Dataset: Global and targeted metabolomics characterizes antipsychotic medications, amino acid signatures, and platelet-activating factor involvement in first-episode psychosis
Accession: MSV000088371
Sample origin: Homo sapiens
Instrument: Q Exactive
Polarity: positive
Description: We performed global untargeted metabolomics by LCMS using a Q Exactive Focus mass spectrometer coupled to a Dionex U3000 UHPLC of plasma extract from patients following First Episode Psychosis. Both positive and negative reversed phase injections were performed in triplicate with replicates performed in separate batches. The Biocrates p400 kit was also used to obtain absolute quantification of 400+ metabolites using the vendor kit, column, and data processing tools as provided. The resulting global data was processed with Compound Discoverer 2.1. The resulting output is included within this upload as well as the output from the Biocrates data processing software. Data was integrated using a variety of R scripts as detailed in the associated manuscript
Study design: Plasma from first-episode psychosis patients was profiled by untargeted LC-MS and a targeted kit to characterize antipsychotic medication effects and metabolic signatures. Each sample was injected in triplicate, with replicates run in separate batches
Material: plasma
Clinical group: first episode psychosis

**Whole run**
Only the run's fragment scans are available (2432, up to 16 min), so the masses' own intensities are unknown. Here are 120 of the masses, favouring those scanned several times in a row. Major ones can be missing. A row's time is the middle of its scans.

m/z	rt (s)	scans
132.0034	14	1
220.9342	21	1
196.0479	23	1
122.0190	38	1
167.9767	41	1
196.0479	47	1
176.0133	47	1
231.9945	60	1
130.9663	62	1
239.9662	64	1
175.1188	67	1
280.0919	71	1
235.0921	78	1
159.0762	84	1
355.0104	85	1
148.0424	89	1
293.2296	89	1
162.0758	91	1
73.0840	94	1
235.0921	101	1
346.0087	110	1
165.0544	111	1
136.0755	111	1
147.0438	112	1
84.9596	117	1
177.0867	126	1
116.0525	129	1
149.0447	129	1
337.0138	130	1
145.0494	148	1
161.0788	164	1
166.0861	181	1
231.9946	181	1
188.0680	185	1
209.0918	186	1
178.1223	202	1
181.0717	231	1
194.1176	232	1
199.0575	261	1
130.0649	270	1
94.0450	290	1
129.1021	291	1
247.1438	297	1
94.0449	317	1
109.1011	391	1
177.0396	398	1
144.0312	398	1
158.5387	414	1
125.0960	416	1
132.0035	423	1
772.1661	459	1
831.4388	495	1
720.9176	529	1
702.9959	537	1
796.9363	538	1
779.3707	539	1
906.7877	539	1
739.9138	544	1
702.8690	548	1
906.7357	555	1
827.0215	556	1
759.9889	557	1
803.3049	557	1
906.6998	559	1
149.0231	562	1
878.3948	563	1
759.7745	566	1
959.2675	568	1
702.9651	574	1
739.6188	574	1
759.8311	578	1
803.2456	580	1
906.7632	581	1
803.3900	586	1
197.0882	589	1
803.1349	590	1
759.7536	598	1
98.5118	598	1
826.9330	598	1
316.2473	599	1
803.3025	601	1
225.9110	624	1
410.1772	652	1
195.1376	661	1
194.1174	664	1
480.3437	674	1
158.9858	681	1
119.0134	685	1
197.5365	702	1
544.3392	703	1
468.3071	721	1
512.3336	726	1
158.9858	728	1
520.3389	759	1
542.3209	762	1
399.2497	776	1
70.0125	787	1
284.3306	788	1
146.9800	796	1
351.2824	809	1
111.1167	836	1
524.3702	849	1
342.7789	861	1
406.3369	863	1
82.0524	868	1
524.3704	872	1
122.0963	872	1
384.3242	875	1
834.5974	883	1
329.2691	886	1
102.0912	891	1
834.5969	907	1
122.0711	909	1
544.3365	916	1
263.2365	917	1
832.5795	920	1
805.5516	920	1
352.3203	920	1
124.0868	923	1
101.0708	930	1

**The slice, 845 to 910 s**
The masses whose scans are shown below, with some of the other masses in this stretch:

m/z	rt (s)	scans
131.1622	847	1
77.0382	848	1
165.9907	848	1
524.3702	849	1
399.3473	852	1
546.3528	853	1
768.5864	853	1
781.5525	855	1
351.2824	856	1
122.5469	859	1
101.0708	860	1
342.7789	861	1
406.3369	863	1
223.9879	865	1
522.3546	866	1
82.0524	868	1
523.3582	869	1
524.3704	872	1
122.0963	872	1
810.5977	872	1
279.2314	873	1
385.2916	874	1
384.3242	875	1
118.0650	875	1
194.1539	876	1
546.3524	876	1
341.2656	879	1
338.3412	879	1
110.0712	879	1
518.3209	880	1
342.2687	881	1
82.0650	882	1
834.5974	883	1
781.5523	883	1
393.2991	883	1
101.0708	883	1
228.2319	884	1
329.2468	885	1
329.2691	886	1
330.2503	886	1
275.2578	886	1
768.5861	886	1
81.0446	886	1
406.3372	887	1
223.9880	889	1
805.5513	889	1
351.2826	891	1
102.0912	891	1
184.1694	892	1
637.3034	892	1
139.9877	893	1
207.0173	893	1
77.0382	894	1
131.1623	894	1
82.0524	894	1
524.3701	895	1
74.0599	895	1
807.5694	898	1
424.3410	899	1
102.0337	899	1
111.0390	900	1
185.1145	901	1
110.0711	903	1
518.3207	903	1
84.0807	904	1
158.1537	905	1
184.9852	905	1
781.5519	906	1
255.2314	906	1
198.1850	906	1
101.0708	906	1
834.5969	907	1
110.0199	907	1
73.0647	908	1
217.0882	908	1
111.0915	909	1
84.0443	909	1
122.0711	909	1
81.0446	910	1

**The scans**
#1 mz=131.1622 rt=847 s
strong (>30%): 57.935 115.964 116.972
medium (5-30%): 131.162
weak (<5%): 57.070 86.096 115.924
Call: Reads as inorganic or metal-containing ion.

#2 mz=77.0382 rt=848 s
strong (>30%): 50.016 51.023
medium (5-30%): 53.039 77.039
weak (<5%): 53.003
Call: Tentatively Phenol, Oc1ccccc1 (C6H6O, [M+H-H2O]+).
Possible structures for C6H6O [M+H-H2O]+ (probability): Phenol, Oc1ccccc1, p=0.68; something else, p=0.32
Peak assignments: 50.016: C4H2+•; 51.023: C4H3+ (C2H2 lost); 77.039: precursor

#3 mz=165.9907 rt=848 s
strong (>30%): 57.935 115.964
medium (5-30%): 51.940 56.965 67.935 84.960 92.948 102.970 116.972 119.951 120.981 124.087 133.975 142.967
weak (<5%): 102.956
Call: Reads as inorganic or metal-containing ion.

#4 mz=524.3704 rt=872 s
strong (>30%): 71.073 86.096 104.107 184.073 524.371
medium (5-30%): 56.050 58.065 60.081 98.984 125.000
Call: Lipid: LPC 18:0 (C26H54NO7P, [M+H]+). The spectrum gives chain length, not branching or attachment site.
Peak assignments: 56.050: C3H6N+; 58.065: C3H8N+; 60.081: C3H10N+; 86.096: C5H12N+; 98.984: H4O4P+; 104.107: C5H14NO+; 125.000: C2H6O4P+; 184.073: C5H15NO4P+; 524.371: precursor

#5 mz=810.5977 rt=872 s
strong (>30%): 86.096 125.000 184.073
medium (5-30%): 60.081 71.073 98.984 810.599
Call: PC 38:4, C46H84NO8P, [M+H]+; phosphatidylcholine by its class-specific fragments.
Peak assignments: 60.081: C3H10N+; 86.096: C5H12N+; 98.984: H4O4P+; 125.000: C2H6O4P+; 184.073: C5H15NO4P+; 810.599: precursor

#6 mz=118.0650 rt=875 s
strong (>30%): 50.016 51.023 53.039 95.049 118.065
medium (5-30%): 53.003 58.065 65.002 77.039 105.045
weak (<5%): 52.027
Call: Composition C8H8N+; not identified further.
Peak assignments: 50.016: C4H2+•; 51.023: C4H3+ (C4H5N lost); 53.039: C4H5+ (C4H3N lost); 77.039: C6H5+ (C2H3N lost); 118.065: precursor

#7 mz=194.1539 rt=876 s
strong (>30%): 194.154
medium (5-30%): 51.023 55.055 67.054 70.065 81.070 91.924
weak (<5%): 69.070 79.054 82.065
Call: Composition C12H20NO+; not identified further.
Peak assignments: 51.023: C4H3+ (C8H17NO lost); 55.055: C4H7+ (C8H13NO lost); 67.054: C5H7+ (C7H13NO lost); 69.070: C5H9+ (C7H11NO lost); 70.065: C4H8N+ (C8H12O lost); 79.054: C6H7+ (C6H13NO lost); 81.070: C6H9+ (C6H11NO lost); 82.065: C5H8N+ (C7H12O lost); 194.154: precursor

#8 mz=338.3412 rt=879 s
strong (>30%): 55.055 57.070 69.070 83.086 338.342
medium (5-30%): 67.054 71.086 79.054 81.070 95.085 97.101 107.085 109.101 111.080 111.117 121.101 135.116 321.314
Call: C22H43NO, [M+H]+: FA 22:1 amide or an isomer (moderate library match).
Peak assignments: 55.055: C4H7+; 57.070: C4H9+; 67.054: C5H7+; 69.070: C5H9+; 71.086: C5H11+; 81.070: C6H9+; 83.086: C6H11+; 95.085: C7H11+; 97.101: C7H13+; 107.085: C8H11+; 109.101: C8H13+; 111.080: C7H11O+; 111.117: C8H15+; 121.101: C9H13+; 135.116: C10H15+; 338.342: precursor

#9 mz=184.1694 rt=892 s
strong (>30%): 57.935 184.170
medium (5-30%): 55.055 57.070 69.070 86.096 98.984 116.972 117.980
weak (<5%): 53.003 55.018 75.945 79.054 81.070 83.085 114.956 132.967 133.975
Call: Ion formula probably C11H22NO+.

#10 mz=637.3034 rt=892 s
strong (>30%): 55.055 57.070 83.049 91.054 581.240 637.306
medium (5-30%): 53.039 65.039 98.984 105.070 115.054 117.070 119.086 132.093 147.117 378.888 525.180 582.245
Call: Tentatively CC(C)(C)c1ccc(OP2(=O)OCC3(CO2)COP(=O)(Oc2ccc(C(C)(C)C)cc2C(C)(C)C)OC3)c(C(C)(C)C)c1 (C33H50O8P2, [M+H]+).
Possible structures for C33H50O8P2 [M+H]+ (probability): CC(C)(C)c1ccc(OP2(=O)OCC3(CO2)COP(=O)(Oc2ccc(C(C)(C)C)cc2C(C)(C)C)OC3)c(C(C)(C)C)c1, p=0.66; something else, p=0.34
Peak assignments: 53.039: C4H5+; 55.055: C4H7+; 57.070: C4H9+; 65.039: C5H5+; 83.049: C5H7O+; 91.054: C7H7+; 98.984: H4O4P+; 105.070: C8H9+; 115.054: C9H7+; 117.070: C9H9+; 119.086: C9H11+; 147.117: C11H15+; 525.180: C25H35O8P2+ (C8H16 lost); 581.240: C29H43O8P2+ (C4H8 lost); 637.306: precursor

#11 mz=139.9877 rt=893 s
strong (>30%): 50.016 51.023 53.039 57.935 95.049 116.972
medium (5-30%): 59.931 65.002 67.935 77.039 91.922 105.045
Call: Not annotated.

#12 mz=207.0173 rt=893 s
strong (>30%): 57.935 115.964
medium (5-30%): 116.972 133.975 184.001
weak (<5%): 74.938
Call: Reads as inorganic or metal-containing ion.

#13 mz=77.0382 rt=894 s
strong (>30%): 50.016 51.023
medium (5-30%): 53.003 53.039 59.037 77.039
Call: Ion formula probably C6H5+.
Peak assignments: 50.016: C4H2+•; 51.023: C4H3+ (C2H2 lost); 77.039: precursor

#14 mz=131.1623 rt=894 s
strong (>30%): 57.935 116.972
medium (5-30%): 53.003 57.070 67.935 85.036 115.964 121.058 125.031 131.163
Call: Reads as inorganic or metal-containing ion.

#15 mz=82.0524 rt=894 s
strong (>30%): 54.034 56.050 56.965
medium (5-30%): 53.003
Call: Small ions: 54.034 C3H4N+.

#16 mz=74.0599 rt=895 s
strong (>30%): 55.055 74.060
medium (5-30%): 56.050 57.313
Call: Likely formula C3H7NO ([M+H]+, ion C3H8NO+).

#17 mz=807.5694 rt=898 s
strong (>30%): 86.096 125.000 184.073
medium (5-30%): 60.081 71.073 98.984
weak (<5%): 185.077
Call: Probably PC 38:6, C46H80NO8P, as [M+H]+. What was isolated is the M+1 isotope of that ion.

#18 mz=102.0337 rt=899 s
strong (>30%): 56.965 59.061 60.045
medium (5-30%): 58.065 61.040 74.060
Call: No confident match or formula.

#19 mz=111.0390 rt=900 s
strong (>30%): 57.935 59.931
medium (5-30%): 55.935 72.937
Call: Reads as inorganic or metal-containing ion.

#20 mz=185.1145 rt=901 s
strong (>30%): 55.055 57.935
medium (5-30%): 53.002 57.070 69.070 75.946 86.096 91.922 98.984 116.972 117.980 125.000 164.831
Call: Ion formula probably C8H18NaO3+. Another ion of the same compound would help confirm this.

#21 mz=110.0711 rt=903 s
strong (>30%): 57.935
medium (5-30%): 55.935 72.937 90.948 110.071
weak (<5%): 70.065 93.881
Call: Reads as inorganic or metal-containing ion.

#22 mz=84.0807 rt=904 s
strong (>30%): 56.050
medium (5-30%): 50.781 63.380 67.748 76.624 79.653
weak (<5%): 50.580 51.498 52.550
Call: Likely formula C5H9N ([M+H]+, ion C5H10N+). A better scan would help confirm this.
Possible structures for C5H9N [M+H]+ (probability): 2-Methylbutyronitrile, CCC(C)C#N, p=0.12; 1-methyl-1-azaspiro[2.2]pentane, CN1CC12CC2, p=0.03; something else, p=0.85
Peak assignments: 56.050: C3H6N+ (C2H4 lost)

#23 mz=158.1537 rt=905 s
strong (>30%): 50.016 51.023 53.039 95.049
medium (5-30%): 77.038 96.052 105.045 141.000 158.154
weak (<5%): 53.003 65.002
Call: No confident match or formula.

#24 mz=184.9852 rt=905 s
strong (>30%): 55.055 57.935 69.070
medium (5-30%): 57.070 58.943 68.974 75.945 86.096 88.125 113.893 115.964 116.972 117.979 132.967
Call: Reads as inorganic or metal-containing ion.

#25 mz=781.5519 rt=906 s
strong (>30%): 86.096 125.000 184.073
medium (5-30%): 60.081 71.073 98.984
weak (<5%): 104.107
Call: Small ions: 86.096 C5H12N+, 60.081 C3H10N+.

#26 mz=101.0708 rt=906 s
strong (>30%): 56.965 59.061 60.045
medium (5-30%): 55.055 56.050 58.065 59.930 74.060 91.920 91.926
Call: Composition C4H9N2O+; not identified further.
Peak assignments: 56.050: C3H6N+ (CH3NO lost); 58.065: C3H8N+ (HNCO lost); 59.061: C2H7N2+ (C2H2O lost); 60.045: C2H6NO+ (C2H3N lost); 74.060: C3H8NO+ (HCN lost)

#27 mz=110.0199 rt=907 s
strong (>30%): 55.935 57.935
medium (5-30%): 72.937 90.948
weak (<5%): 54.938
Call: Reads as inorganic or metal-containing ion.

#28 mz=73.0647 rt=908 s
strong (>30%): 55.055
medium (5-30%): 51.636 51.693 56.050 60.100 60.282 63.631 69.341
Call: Likely formula C4H8O ([M+H]+, ion C4H9O+).
Possible structures for C4H8O [M+H]+ (probability): Butanone, CCC(C)=O, p=0.23; 2-methylpropanal, CC(C)C=O, p=0.13; Tetrahydrofuran, C1CCOC1, p=0.07; 3-Buten-1-ol, C=CCCO, p=0.06; Cyclobutanol, OC1CCC1, p=0.03; something else, p=0.48
Peak assignments: 55.055: C4H7+ (H2O lost)

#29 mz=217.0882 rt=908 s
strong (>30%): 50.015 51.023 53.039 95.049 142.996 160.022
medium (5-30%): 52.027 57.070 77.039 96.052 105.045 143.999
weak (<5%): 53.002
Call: Small ions: 95.049 C6H7O+, 57.070 C4H9+, 53.039 C4H5+, 51.023 C4H3+. Candidate ion formulas, none certain: C10H17O3S+, score 0.12.

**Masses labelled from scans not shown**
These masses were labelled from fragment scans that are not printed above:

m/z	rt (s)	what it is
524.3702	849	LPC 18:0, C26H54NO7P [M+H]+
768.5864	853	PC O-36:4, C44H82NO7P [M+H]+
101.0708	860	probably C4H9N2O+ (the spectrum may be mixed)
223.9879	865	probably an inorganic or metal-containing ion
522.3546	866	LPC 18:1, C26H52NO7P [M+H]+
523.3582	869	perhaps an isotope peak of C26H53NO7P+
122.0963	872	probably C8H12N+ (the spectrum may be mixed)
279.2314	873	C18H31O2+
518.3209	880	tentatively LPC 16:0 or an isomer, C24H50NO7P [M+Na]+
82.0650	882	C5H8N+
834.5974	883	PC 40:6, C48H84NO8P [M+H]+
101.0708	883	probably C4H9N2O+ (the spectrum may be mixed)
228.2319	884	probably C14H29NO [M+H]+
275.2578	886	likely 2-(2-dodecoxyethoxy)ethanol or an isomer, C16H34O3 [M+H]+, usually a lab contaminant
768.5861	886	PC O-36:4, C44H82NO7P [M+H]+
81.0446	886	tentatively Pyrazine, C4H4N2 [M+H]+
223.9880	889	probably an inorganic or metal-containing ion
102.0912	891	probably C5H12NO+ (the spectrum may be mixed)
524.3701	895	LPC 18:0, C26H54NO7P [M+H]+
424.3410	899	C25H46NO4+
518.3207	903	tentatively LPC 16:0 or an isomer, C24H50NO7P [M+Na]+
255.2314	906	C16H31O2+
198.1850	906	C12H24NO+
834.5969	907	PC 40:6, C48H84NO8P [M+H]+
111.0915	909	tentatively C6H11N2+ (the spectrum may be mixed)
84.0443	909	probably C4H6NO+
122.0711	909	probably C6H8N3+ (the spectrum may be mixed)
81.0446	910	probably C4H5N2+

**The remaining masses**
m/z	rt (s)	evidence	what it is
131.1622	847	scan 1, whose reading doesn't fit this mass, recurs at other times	unknown (perhaps background, or a peak's tail)
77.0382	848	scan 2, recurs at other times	tentatively Phenol, C6H6O [M+H-H2O]+ (perhaps background, or a peak's tail)
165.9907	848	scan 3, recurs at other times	probably an inorganic or metal-containing ion (perhaps background, or a peak's tail)
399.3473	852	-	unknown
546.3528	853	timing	probably [M+Na]+ of the molecule that gives 524.3702 (LPC 18:0)
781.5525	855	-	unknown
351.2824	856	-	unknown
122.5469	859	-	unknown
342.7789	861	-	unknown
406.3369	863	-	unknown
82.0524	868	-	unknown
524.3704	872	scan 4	LPC 18:0, C26H54NO7P [M+H]+
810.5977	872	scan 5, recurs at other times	PC 38:4, C46H84NO8P [M+H]+ (perhaps background, or a peak's tail)
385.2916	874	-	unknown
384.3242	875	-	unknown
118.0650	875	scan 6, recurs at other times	C8H8N+ (perhaps background, or a peak's tail)
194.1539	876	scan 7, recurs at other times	C12H20NO+ (perhaps background, or a peak's tail)
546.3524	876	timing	probably [M+Na]+ of the molecule that gives 524.3704 (LPC 18:0)
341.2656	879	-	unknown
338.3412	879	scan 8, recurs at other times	tentatively FA 22:1 amide or an isomer, C22H43NO [M+H]+, usually a lab contaminant (perhaps background, or a peak's tail)
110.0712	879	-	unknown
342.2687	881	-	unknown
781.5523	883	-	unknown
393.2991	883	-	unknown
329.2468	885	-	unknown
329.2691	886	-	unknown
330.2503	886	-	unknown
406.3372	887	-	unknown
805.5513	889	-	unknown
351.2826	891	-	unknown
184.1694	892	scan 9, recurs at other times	tentatively C11H22NO+ (perhaps background, or a peak's tail)
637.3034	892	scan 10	tentatively CC(C)(C)c1ccc(OP2(=O)OCC3(CO2)COP(=O)(Oc2ccc(C(C)(C)C)cc2C(C)(C)C)OC3)c(C(C)(C)C)c1, C33H50O8P2 [M+H]+, usually a lab contaminant
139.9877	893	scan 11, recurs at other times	unknown (perhaps background, or a peak's tail)
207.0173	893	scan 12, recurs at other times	probably an inorganic or metal-containing ion (perhaps background, or a peak's tail)
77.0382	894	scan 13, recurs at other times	tentatively C6H5+ (perhaps background, or a peak's tail)
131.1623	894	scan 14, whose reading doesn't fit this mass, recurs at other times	unknown (perhaps background, or a peak's tail)
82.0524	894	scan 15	unknown
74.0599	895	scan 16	probably C3H7NO [M+H]+
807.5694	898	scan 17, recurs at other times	perhaps an isotope peak of C46H81NO8P+ (perhaps background, or a peak's tail)
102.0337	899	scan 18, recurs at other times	unknown (perhaps background, or a peak's tail)
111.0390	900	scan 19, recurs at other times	probably an inorganic or metal-containing ion (perhaps background, or a peak's tail)
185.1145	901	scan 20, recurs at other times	tentatively C8H18NaO3+ (perhaps background, or a peak's tail)
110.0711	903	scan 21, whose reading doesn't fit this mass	unknown
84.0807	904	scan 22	probably C5H9N [M+H]+
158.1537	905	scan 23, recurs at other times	unknown (perhaps background, or a peak's tail)
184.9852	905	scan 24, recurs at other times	probably an inorganic or metal-containing ion (perhaps background, or a peak's tail)
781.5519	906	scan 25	unknown
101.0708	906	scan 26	C4H9N2O+
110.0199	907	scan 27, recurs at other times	probably an inorganic or metal-containing ion (perhaps background, or a peak's tail)
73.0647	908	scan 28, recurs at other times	probably C4H8O [M+H]+ (perhaps background, or a peak's tail)
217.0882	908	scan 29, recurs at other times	unknown (perhaps background, or a peak's tail)

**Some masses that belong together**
- At 849 s, 2 masses probably come from one molecule, LPC 18:0 (C26H54NO7P): 524.3702 [M+H]+ and 546.3528 [M+Na]+.
- At 872 s, 2 masses probably come from one molecule, LPC 18:0 (C26H54NO7P): 524.3704 [M+H]+ and 546.3524 [M+Na]+.